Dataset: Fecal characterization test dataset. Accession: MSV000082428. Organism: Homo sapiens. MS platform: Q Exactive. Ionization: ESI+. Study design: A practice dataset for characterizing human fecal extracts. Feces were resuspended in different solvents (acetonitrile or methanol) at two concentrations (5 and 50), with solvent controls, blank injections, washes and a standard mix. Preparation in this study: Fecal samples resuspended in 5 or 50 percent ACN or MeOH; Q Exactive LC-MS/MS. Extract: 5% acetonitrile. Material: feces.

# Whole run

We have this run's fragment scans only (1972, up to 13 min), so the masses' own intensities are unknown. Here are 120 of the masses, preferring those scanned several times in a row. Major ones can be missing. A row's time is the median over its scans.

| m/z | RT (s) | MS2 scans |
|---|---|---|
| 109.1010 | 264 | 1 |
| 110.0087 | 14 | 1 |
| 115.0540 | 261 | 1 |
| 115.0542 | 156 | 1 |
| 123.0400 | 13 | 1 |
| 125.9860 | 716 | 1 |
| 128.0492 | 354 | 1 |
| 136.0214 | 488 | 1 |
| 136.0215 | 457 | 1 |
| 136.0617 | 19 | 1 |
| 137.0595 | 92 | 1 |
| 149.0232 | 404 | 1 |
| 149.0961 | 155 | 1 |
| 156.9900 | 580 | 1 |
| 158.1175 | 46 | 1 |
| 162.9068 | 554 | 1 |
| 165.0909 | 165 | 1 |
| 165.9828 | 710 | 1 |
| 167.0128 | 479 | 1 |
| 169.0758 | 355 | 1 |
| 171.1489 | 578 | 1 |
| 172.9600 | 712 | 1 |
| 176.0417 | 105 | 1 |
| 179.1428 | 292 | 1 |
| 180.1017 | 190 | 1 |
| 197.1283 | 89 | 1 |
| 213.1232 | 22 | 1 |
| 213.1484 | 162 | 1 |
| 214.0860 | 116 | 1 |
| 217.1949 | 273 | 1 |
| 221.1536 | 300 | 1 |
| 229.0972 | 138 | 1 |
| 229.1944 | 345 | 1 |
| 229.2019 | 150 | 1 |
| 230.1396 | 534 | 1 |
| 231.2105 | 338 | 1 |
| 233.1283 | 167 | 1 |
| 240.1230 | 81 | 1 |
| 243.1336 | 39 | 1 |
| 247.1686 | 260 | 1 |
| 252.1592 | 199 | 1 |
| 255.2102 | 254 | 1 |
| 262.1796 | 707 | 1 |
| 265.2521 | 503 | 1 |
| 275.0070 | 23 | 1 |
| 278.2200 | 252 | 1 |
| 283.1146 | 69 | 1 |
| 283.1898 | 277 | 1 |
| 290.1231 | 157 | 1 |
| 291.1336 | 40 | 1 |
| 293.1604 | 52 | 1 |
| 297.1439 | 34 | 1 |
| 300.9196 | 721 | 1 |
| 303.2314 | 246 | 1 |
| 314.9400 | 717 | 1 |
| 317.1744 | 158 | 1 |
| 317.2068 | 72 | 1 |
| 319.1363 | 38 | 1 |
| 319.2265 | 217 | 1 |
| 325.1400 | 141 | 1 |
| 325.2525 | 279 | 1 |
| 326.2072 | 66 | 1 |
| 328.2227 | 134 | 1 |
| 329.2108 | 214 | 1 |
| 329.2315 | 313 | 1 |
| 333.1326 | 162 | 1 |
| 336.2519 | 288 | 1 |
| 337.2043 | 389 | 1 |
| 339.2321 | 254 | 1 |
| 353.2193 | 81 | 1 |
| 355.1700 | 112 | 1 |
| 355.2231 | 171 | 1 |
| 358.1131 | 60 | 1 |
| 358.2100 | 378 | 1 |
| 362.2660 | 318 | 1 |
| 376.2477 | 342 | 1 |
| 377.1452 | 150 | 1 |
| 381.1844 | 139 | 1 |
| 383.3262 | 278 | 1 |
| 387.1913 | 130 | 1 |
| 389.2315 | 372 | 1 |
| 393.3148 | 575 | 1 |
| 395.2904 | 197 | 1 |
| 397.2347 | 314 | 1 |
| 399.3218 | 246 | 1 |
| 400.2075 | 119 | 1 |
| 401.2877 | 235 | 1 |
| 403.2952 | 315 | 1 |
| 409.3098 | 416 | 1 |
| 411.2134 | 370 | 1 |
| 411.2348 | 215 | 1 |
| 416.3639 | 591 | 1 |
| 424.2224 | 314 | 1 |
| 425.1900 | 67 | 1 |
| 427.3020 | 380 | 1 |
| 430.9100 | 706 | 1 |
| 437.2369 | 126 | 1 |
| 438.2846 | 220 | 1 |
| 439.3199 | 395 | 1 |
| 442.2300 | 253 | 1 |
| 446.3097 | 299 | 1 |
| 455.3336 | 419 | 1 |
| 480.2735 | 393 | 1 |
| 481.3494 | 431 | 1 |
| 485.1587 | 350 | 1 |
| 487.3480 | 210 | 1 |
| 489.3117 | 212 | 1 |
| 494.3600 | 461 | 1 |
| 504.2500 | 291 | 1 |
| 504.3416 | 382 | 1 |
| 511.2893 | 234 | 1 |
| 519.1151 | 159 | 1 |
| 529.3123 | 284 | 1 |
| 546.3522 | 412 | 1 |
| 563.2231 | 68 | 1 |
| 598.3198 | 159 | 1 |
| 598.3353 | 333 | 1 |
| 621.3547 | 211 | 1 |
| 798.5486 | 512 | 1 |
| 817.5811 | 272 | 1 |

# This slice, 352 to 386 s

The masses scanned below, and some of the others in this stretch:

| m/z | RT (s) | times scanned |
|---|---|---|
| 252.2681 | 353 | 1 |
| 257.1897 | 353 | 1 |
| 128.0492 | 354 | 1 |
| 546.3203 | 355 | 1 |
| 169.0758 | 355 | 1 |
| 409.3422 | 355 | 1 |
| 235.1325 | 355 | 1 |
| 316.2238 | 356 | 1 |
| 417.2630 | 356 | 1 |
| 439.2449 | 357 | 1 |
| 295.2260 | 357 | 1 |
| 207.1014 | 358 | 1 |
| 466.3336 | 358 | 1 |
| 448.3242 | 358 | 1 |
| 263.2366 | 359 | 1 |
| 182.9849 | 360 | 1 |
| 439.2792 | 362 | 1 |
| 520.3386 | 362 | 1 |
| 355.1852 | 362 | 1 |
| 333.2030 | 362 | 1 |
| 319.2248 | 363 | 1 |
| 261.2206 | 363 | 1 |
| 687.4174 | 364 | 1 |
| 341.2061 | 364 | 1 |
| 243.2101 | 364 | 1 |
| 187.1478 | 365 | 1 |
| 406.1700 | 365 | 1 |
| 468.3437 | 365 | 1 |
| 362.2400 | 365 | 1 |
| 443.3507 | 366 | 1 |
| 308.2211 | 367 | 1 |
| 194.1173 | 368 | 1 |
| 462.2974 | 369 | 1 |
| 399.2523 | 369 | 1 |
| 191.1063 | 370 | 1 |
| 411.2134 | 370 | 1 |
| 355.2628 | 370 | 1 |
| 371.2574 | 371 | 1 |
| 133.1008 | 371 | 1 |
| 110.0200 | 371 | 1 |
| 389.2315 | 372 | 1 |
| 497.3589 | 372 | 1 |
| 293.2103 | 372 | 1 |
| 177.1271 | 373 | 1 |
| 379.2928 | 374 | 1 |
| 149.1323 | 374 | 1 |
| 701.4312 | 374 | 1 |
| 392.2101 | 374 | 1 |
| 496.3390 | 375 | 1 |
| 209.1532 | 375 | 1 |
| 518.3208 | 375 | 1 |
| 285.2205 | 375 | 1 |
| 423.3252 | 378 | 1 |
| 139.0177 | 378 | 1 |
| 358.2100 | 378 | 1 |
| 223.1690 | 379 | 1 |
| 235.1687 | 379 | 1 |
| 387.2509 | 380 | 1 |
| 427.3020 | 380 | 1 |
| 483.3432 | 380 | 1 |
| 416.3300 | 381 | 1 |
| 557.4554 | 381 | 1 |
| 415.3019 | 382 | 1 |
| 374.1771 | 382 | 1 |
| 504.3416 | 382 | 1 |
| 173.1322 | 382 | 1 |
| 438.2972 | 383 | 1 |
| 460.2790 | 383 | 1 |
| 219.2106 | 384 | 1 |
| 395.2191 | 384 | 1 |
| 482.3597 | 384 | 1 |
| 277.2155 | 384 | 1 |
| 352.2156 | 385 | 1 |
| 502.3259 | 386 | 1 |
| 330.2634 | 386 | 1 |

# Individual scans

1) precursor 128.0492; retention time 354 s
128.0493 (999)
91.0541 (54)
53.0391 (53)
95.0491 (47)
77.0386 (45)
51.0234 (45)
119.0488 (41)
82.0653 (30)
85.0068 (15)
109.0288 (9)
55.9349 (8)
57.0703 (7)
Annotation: Best ion formula, uncertain: C9H6N+.

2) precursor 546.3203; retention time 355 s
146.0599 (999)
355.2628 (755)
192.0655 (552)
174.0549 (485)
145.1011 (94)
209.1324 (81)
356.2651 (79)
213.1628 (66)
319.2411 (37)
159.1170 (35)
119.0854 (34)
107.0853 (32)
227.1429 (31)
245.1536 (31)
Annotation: Best ion formula, uncertain: C34H44NO5+. This ion alone may not settle the call.
Assigned peaks: 145.1011 C11H13+; 146.0599 C9H8NO+; 174.0549 C10H8NO2+; 192.0655 C10H10NO3+; 209.1324 C16H17+; 213.1628 C16H21+; 355.2628 C24H35O2+ (C10H9NO3 lost)

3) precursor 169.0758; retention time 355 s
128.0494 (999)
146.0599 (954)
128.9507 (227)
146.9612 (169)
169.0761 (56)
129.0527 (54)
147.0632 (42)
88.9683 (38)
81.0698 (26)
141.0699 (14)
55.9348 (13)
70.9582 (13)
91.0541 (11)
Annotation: Likely calcium adduct ion: CaC5H13N4+.

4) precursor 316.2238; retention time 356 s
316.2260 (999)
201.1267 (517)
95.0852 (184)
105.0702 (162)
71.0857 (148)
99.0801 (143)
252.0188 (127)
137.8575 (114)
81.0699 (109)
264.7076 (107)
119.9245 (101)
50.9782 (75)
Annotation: By mass alone: 105.0702 C8H9+, 95.0852 C7H11+, 81.0699 C6H9+, 71.0857 C5H11+. No formula scored well. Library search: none.

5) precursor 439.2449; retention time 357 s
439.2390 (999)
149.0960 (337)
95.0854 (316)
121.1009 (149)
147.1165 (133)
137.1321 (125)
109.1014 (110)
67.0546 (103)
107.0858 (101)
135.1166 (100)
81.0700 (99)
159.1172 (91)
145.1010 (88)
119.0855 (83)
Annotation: By mass alone: 159.1172 C12H15+, 149.0960 C10H13O+, 147.1165 C11H15+, 145.1010 C11H13+, 137.1321 C10H17+, 135.1166 C10H15+, 121.1009 C9H13+, 119.0855 C9H11+, 109.1014 C8H13+, 107.0858 C8H11+, 95.0854 C7H11+, 81.0700 C6H9+, 67.0546 C5H7+. No formula scored well. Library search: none.

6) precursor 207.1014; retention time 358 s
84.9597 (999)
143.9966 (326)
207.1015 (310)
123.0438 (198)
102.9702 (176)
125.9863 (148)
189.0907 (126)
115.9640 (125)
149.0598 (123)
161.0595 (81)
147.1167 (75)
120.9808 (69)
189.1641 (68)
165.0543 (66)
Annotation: The ion is C12H15O3+. Some main peaks are unassigned, so the spectrum may be mixed.

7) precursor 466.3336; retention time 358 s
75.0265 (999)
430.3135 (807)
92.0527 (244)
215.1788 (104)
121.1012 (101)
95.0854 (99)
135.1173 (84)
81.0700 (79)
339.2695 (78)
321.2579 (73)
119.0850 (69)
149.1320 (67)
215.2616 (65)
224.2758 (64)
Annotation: Tentatively CSCCNC(=O)CCC(C)C1CCC2C3CCC4CC(O)CCC4(C)C3CC(O)C12C or a related isomer (C27H47NO3S, [M+H]+).
Possible structures for C27H47NO3S [M+H]+ (probability): 43% CSCCNC(=O)CCC(C)C1CCC2C3CCC4CC(O)CCC4(C)C3CC(O)C12C; 19% CSCCNC(=O)CCC(C)C1CCC2C3C(O)CC4CC(O)CCC4(C)C3CCC12C; 38% something else
Assigned peaks: 75.0265 C3H7S+; 81.0700 C6H9+; 92.0527 C3H10NS+; 95.0854 C7H11+; 119.0850 C9H11+; 121.1012 C9H13+; 135.1173 C10H15+; 149.1320 C11H17+; 215.1788 C16H23+; 321.2579 C24H33+; 339.2695 C24H35O+; 430.3135 C27H44NOS+ (2 H2O lost)

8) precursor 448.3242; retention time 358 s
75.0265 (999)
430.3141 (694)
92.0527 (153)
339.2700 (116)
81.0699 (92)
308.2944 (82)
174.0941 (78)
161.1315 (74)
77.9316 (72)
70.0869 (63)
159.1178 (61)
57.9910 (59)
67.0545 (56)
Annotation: Appears at about the same time as scan 7, and the two masses fit one molecule, C27H47NO3S, as [M+H]+ there and [M+H-H2O]+ here. That would make the ion C27H46NO2S+.
Possible structures for C27H47NO3S [M+H-H2O]+ (probability): 41% CSCCNC(=O)CCC(C)C1CCC2C3C(O)CC4CC(O)CCC4(C)C3CCC12C; 5% CSCCNC(=O)CCC(C)C1CCC2C3CCC4CC(O)CCC4(C)C3CC(O)C12C; 54% something else
Assigned peaks: 67.0545 C5H7+; 75.0265 C3H7S+; 81.0699 C6H9+; 92.0527 C3H10NS+; 161.1315 C12H17+; 174.0941 C8H16NOS+; 308.2944 C20H38NO+ (C7H8OS lost); 430.3141 C27H44NOS+ (H2O lost)

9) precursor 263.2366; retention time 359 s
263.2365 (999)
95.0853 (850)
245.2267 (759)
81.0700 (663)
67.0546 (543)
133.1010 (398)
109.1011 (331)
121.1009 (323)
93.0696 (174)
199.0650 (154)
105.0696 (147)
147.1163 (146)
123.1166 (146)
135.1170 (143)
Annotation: The ion is C18H31O+.
Assigned peaks: 67.0546 C5H7+ (C13H24O lost); 81.0700 C6H9+ (C12H22O lost); 93.0696 C7H9+ (C11H22O lost); 95.0853 C7H11+ (C11H20O lost); 105.0696 C8H9+ (C10H22O lost); 109.1011 C8H13+ (C10H18O lost); 121.1009 C9H13+ (C9H18O lost); 123.1166 C9H15+ (C9H16O lost); 133.1010 C10H13+ (C8H18O lost); 135.1170 C10H15+ (C8H16O lost); 147.1163 C11H15+ (C7H16O lost); 245.2267 C18H29+ (H2O lost); 263.2365 C18H31O+ precursor

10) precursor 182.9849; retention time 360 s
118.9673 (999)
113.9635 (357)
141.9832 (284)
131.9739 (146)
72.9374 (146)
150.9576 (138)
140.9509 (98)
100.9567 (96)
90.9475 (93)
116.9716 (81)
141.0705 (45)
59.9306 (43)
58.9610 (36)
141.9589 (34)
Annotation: Reads as inorganic or metal-containing ion.

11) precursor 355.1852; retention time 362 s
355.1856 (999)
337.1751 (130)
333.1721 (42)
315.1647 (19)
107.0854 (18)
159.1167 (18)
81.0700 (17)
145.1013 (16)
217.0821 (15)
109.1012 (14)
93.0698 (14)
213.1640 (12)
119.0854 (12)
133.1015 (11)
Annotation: Mass differences fit H2O to 337.1751. By mass alone: 159.1167 C12H15+, 145.1013 C11H13+, 133.1015 C10H13+, 119.0854 C9H11+, 109.1012 C8H13+, 107.0854 C8H11+, 93.0698 C7H9+, 81.0700 C6H9+. No formula scored well. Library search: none.

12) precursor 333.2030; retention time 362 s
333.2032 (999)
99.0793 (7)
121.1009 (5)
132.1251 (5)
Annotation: The ion is C18H30NaO4+. This ion alone may not settle the call.

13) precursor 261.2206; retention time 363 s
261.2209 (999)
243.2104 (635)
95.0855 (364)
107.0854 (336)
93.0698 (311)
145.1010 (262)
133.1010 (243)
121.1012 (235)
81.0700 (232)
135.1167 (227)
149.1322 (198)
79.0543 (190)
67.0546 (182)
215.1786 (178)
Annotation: Tentatively the lipid FA 18:3 (C18H30O2, [M+H-H2O]+).
Assigned peaks: 67.0546 C5H7+ (C13H22O lost); 79.0543 C6H7+ (C12H22O lost); 81.0700 C6H9+ (C12H20O lost); 93.0698 C7H9+ (C11H20O lost); 95.0855 C7H11+ (C11H18O lost); 107.0854 C8H11+ (C10H18O lost); 121.1012 C9H13+ (C9H16O lost); 133.1010 C10H13+ (C8H16O lost); 135.1167 C10H15+ (C8H14O lost); 145.1010 C11H13+ (C7H16O lost); 149.1322 C11H17+ (C7H12O lost); 215.1786 C16H23+ (C2H6O lost); 243.2104 C18H27+ (H2O lost); 261.2209 C18H29O+ precursor

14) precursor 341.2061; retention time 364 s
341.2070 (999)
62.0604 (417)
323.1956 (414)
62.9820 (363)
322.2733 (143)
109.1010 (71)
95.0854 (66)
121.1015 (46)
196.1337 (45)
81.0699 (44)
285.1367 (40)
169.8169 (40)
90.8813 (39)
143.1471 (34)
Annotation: Best ion formula, uncertain: C17H29N2O5+. The call may need more than this one scan.
Assigned peaks: 62.0604 C2H8NO+; 81.0699 C6H9+; 95.0854 C7H11+; 109.1010 C8H13+; 121.1015 C9H13+; 196.1337 C11H18NO2+ (C6H11NO3 lost); 323.1956 C17H27N2O4+ (H2O lost); 341.2070 C17H29N2O5+ precursor

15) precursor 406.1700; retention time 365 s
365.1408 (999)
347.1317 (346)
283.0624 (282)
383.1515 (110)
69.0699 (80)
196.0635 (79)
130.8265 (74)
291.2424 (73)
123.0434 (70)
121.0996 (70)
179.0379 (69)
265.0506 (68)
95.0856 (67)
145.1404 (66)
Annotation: By mass alone: 95.0856 C7H11+, 69.0699 C5H9+. No formula scored well. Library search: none.

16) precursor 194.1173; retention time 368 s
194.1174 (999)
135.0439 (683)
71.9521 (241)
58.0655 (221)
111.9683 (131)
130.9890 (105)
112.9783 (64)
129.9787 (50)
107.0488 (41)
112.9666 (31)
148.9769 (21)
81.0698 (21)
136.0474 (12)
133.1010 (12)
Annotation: C11H16NO2+; most likely C11H16NO2 as [M]+. No structure assigned.
Possible structures for C11H16NO2 [M]+ (probability): 48% (4-carboxyphenyl)methyl-trimethylazanium, C[N+](C)(C)Cc1ccc(C(=O)O)cc1; 3% (3-carboxyphenyl)methyl-trimethylazanium, C[N+](C)(C)Cc1cccc(C(=O)O)c1; 49% something else
Assigned peaks: 58.0655 C3H8N+ (C8H8O2 lost); 107.0488 C7H7O+ (C4H9NO lost); 135.0439 C8H7O2+ (C3H9N lost); 194.1174 C11H16NO2+ precursor

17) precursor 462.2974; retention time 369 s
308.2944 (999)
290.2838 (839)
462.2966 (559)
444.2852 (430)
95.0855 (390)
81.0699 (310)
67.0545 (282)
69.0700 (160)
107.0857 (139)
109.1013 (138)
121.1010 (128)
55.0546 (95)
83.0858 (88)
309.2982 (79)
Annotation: Likely the lipid LPE O-18:3 (C23H44NO6P, [M+H]+).
Assigned peaks: 55.0546 C4H7+; 67.0545 C5H7+; 69.0700 C5H9+; 81.0699 C6H9+; 83.0858 C6H11+; 95.0855 C7H11+; 107.0857 C8H11+; 109.1013 C8H13+; 121.1010 C9H13+; 290.2838 C20H36N+ (C3H9O6P lost); 308.2944 C20H38NO+ (C3H7O5P lost); 462.2966 C23H45NO6P+ precursor

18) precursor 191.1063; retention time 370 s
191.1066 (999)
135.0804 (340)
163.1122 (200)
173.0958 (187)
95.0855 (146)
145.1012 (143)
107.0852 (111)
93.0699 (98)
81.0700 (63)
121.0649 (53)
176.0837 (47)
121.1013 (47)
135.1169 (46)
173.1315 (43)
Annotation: The ion is C12H15O2+. A better scan would help confirm this.
Assigned peaks: 81.0700 C6H9+ (C6H6O2 lost); 93.0699 C7H9+ (C5H6O2 lost); 95.0855 C7H11+ (C5H4O2 lost); 107.0852 C8H11+ (C4H4O2 lost); 121.0649 C8H9O+ (C4H6O lost); 121.1013 C9H13+ (C3H2O2 lost); 135.0804 C9H11O+ (C3H4O lost); 135.1169 C10H15+ (C2O2 lost); 145.1012 C11H13+ (CH2O2 lost); 163.1122 C11H15O+ (CO lost); 173.0958 C12H13O+ (H2O lost); 176.0837 C11H12O2+•; 191.1066 C12H15O2+ precursor

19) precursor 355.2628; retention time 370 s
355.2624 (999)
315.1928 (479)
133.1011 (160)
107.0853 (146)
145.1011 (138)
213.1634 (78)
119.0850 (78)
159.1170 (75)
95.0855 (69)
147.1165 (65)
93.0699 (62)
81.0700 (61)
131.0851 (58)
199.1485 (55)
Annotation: C24H35O2+; most likely C24H38O4 as [M+H-2H2O]+. No structure assigned.
Assigned peaks: 81.0700 C6H9+; 93.0699 C7H9+; 95.0855 C7H11+; 107.0853 C8H11+; 119.0850 C9H11+; 131.0851 C10H11+; 133.1011 C10H13+; 145.1011 C11H13+; 147.1165 C11H15+; 159.1170 C12H15+ (C12H20O2 lost); 199.1485 C15H19+ (C9H16O2 lost); 213.1634 C16H21+ (C8H14O2 lost); 355.2624 C24H35O2+ precursor

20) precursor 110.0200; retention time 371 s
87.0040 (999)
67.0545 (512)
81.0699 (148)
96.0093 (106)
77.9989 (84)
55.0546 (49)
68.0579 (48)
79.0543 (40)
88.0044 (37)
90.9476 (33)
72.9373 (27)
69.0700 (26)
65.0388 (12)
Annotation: No formula scored well. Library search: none.

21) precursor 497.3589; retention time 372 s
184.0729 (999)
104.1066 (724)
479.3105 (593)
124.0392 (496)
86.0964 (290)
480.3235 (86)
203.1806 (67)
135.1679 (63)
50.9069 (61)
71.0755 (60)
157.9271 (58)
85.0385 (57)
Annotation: By mass alone: 124.0392 C6H6NO2+, 104.1066 C5H14NO+, 86.0964 C5H12N+. No formula scored well. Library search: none.

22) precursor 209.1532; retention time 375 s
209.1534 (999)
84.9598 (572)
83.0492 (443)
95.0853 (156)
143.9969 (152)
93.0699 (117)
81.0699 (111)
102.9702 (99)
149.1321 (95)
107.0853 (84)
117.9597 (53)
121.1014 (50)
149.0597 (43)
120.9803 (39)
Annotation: The ion is C13H21O2+.
Possible structures for C13H20O2 [M+H]+ (probability): 46% CC(=O)C=CC12OC1(C)CCCC2(C)C; 3% methyl 9-methylidenespiro[4.5]decane-10-carboxylate, C=C1CCCC2(CCCC2)C1C(=O)OC; 51% something else
Assigned peaks: 81.0699 C6H9+ (C7H12O2 lost); 83.0492 C5H7O+ (C8H14O lost); 93.0699 C7H9+ (C6H12O2 lost); 95.0853 C7H11+ (C6H10O2 lost); 107.0853 C8H11+ (C5H10O2 lost); 121.1014 C9H13+ (C4H8O2 lost); 149.1321 C11H17+ (C2H4O2 lost); 209.1534 C13H21O2+ precursor

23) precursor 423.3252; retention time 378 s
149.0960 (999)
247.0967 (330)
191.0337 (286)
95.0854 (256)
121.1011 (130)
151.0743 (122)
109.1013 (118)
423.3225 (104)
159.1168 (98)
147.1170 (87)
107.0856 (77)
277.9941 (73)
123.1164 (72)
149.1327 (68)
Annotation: Best ion formula, uncertain: C29H43O2+.
Assigned peaks: 95.0854 C7H11+; 107.0856 C8H11+; 109.1013 C8H13+; 121.1011 C9H13+; 123.1164 C9H15+; 147.1170 C11H15+; 149.0960 C10H13O+; 149.1327 C11H17+; 151.0743 C9H11O2+; 159.1168 C12H15+; 423.3225 C29H43O2+ precursor

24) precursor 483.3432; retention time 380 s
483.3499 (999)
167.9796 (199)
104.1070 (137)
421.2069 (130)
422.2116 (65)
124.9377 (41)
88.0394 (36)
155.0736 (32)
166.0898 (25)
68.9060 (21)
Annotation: By mass alone: 104.1070 C5H14NO+, 88.0394 C3H6NO2+. No formula scored well. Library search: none.

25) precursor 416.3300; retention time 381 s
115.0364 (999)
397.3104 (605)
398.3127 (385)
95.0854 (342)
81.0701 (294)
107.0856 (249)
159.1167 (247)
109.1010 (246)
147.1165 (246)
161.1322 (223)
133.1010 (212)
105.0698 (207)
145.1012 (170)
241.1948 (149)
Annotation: By mass alone: 161.1322 C12H17+, 159.1167 C12H15+, 147.1165 C11H15+, 145.1012 C11H13+, 133.1010 C10H13+, 109.1010 C8H13+, 107.0856 C8H11+, 105.0698 C8H9+, 95.0854 C7H11+, 81.0701 C6H9+. No formula scored well. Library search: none.

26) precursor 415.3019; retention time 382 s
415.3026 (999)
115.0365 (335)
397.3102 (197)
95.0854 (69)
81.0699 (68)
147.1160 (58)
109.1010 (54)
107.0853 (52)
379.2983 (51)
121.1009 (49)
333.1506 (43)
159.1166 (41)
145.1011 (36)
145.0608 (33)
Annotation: By mass alone: 159.1166 C12H15+, 145.1011 C11H13+, 145.0608 C5H9N2O3+, 121.1009 C9H13+, 109.1010 C8H13+, 107.0853 C8H11+, 95.0854 C7H11+, 81.0699 C6H9+. No formula scored well. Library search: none.

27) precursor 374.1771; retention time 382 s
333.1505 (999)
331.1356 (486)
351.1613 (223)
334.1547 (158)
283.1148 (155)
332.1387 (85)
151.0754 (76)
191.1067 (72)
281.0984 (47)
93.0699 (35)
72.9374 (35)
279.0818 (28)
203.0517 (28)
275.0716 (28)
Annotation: Reads as metal adduct ion.

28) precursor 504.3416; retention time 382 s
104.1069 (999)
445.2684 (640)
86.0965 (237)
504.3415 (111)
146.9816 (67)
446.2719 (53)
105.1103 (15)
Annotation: Tentatively the lipid LPC O-16:0 (C24H52NO6P, [M+Na]+).
Assigned peaks: 86.0965 C5H12N+; 104.1069 C5H14NO+; 146.9816 C2H5NaO4P+; 445.2684 C21H43NaO6P+ (C3H9N lost); 504.3415 C24H52NNaO6P+ precursor

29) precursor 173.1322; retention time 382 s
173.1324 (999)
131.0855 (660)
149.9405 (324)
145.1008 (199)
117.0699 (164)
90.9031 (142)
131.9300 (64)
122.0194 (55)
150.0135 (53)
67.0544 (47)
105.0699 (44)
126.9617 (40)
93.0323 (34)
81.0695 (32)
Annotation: The ion is C13H17+.
Possible structures for C13H18O [M+H-H2O]+ (probability): 10% 4,6,7-trimethyl-1,2,3,4-tetrahydronaphthalen-1-ol, Cc1cc2c(cc1C)C(O)CCC2C; 4% 2,2,4,7-tetramethyl-1,3-dihydroinden-1-ol, Cc1ccc(C)c2c1CC(C)(C)C2O; 86% something else
Assigned peaks: 67.0544 C5H7+ (C8H10 lost); 81.0695 C6H9+ (C7H8 lost); 105.0699 C8H9+ (C5H8 lost); 117.0699 C9H9+ (C4H8 lost); 131.0855 C10H11+ (C3H6 lost); 145.1008 C11H13+ (C2H4 lost); 173.1324 C13H17+ precursor

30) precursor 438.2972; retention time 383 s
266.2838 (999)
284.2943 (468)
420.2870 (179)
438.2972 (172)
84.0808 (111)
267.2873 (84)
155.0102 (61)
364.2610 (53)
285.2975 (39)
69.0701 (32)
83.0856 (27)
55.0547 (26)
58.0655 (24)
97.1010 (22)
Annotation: C21H44NO6P, seen as [M+H]+: LPE O-16:1.
Assigned peaks: 83.0856 C6H11+; 84.0808 C5H10N+; 97.1010 C7H13+; 155.0102 C3H8O5P+; 266.2838 C18H36N+ (C3H9O6P lost); 284.2943 C18H38NO+ (C3H7O5P lost); 364.2610 C18H39NO4P+ (C3H6O2 lost); 420.2870 C21H43NO5P+ (H2O lost); 438.2972 C21H45NO6P+ precursor

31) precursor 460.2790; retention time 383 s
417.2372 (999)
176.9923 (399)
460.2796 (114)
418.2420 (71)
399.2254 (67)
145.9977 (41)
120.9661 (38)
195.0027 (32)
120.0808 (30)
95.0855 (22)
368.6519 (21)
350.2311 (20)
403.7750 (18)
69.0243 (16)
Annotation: Appears at about the same time as scan 30, and the two masses fit one molecule, C21H44NO6P, as [M+H]+ there and [M+Na]+ here. Tentatively the lipid LPE O-16:1 (C21H44NO6P, [M+Na]+).
Assigned peaks: 145.9977 C2H6NNaO3P+; 176.9923 C3H7NaO5P+; 399.2254 C19H37NaO5P+ (C2H7NO lost); 417.2372 C19H39NaO6P+ (C2H5N lost); 460.2796 C21H44NNaO6P+ precursor

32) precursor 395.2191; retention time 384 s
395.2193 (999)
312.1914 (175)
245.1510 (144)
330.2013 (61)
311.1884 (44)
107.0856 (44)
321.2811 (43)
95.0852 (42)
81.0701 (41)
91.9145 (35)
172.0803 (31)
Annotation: Best ion formula, uncertain: C23H32NaO4+. A better scan would help confirm this.

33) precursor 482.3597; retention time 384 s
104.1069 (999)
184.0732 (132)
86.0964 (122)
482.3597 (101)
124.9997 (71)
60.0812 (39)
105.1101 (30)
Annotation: Comes out with scan 28, and the two masses fit one molecule, C24H52NO6P, as [M+Na]+ there and [M+H]+ here. [M+H]+ of LPC O-16:0, C24H52NO6P; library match, given at the level the spectrum supports. The spectrum gives chain length, not branching or attachment site.
Assigned peaks: 60.0812 C3H10N+; 86.0964 C5H12N+; 104.1069 C5H14NO+; 124.9997 C2H6O4P+; 184.0732 C5H15NO4P+; 482.3597 C24H53NO6P+ precursor

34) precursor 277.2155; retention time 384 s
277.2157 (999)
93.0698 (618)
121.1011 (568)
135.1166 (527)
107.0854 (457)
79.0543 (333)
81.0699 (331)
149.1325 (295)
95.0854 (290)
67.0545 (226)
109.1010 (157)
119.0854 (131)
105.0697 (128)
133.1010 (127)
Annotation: The ion is C18H29O2+.
Assigned peaks: 67.0545 C5H7+; 79.0543 C6H7+ (C12H22O2 lost); 81.0699 C6H9+ (C12H20O2 lost); 93.0698 C7H9+ (C11H20O2 lost); 95.0854 C7H11+ (C11H18O2 lost); 105.0697 C8H9+ (C10H20O2 lost); 107.0854 C8H11+ (C10H18O2 lost); 109.1010 C8H13+ (C10H16O2 lost); 119.0854 C9H11+ (C9H18O2 lost); 121.1011 C9H13+ (C9H16O2 lost); 133.1010 C10H13+ (C8H16O2 lost); 135.1166 C10H15+ (C8H14O2 lost); 149.1325 C11H17+ (C7H12O2 lost); 277.2157 C18H29O2+ precursor

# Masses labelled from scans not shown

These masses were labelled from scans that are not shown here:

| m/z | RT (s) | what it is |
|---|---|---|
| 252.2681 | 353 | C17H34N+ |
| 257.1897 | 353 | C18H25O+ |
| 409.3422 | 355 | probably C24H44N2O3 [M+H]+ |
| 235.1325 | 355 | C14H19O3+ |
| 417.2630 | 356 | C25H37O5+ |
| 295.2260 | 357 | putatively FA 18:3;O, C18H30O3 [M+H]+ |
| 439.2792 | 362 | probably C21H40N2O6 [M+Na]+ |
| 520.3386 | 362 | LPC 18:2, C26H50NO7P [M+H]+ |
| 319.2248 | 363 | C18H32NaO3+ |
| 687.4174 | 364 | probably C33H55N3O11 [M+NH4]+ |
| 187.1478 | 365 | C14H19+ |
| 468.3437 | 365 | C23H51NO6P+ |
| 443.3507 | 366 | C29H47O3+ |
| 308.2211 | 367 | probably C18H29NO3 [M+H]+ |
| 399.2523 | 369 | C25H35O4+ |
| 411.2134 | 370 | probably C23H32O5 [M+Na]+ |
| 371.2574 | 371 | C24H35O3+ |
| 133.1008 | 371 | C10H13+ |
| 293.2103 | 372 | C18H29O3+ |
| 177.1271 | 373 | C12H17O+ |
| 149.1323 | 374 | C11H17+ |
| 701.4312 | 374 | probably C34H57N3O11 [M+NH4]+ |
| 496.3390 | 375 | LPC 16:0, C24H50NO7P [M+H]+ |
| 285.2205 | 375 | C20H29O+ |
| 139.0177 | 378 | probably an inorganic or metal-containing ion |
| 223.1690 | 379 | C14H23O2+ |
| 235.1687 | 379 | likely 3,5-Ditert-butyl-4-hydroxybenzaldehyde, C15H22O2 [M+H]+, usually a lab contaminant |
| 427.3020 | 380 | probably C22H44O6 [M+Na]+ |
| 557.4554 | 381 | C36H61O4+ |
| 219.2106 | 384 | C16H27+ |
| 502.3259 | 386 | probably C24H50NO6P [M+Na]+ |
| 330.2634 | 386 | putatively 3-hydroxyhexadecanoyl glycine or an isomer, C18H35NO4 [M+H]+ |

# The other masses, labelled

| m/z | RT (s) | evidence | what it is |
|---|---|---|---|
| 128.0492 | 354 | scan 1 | tentatively C9H6N+ |
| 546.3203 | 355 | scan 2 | tentatively C34H44NO5+ |
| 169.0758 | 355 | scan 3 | probably a calcium adduct ion |
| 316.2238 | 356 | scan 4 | unknown |
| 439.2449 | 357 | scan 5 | unknown |
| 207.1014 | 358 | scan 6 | probably C12H15O3+ (the spectrum may be mixed) |
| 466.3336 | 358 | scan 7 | tentatively CSCCNC(=O)CCC(C)C1CCC2C3CCC4CC(O)CCC4(C)C3CC(O)C12C or an isomer, C27H47NO3S [M+H]+ |
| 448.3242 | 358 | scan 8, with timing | probably [M+H-H2O]+ of the molecule that gives 466.3336 (C27H47NO3S) |
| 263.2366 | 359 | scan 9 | C18H31O+ |
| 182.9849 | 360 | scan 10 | probably an inorganic or metal-containing ion |
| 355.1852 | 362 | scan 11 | unknown |
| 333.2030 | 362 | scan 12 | probably C18H30NaO4+ |
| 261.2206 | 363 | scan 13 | tentatively FA 18:3, C18H30O2 [M+H-H2O]+ |
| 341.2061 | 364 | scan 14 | tentatively C17H29N2O5+ |
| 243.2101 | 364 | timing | probably [M+H-2H2O]+ of the molecule that gives 261.2206 (tentatively FA 18:3) |
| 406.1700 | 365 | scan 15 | unknown |
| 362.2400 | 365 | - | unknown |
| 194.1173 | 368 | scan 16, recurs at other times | probably C11H16NO2 [M]+ (perhaps background, or a peak's tail) |
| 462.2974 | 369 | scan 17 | likely LPE O-18:3, C23H44NO6P [M+H]+ |
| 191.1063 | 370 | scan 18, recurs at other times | probably C12H15O2+ (perhaps background, or a peak's tail) |
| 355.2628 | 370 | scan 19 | probably C24H38O4 [M+H-2H2O]+ |
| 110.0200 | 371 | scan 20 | unknown |
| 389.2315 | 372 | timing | probably [M+H]+ of the molecule that gives 411.2134 (C23H32O5) |
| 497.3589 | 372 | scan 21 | unknown |
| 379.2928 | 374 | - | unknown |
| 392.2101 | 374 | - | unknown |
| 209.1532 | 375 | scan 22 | C13H21O2+ |
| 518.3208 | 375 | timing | probably [M+Na]+ of the molecule that gives 496.3390 (LPC 16:0) |
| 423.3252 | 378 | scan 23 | tentatively C29H43O2+ |
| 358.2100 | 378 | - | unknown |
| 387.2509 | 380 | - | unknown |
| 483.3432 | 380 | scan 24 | unknown |
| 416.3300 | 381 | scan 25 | unknown |
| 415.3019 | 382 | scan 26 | unknown |
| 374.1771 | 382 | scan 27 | probably a metal adduct ion |
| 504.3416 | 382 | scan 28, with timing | probably [M+Na]+ of the molecule that gives 482.3597 (putatively LPC O-16:0) |
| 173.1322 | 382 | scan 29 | C13H17+ |
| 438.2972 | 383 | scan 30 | putatively LPE O-16:1, C21H44NO6P [M+H]+ |
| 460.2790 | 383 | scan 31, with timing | probably [M+Na]+ of the molecule that gives 438.2972 (putatively LPE O-16:1) |
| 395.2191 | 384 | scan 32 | tentatively C23H32NaO4+ |
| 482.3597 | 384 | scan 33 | putatively LPC O-16:0, C24H52NO6P [M+H]+ |
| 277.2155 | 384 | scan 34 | C18H29O2+ |
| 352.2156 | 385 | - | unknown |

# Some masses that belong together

- At 358 s, 2 masses probably come from one molecule, tentatively CSCCNC(=O)CCC(C)C1CCC2C3CCC4CC(O)CCC4(C)C3CC(O)C12C or an isomer (C27H47NO3S): 466.3336 [M+H]+ and 448.3242 [M+H-H2O]+.
- At 363 s, 2 masses probably come from one molecule, tentatively FA 18:3 (C18H30O2): 261.2206 [M+H-H2O]+ and 243.2101 [M+H-2H2O]+.
- At 370 s, 2 masses probably come from one molecule, C23H32O5: 411.2134 [M+Na]+ and 389.2315 [M+H]+.
- At 375 s, 2 masses probably come from one molecule, LPC 16:0 (C24H50NO7P): 496.3390 [M+H]+ and 518.3208 [M+Na]+.
- At 383 s, 2 masses probably come from one molecule, putatively LPE O-16:1 (C21H44NO6P): 438.2972 [M+H]+ and 460.2790 [M+Na]+.
- At 384 s, 2 masses probably come from one molecule, putatively LPC O-16:0 (C24H52NO6P): 482.3597 [M+H]+ and 504.3416 [M+Na]+.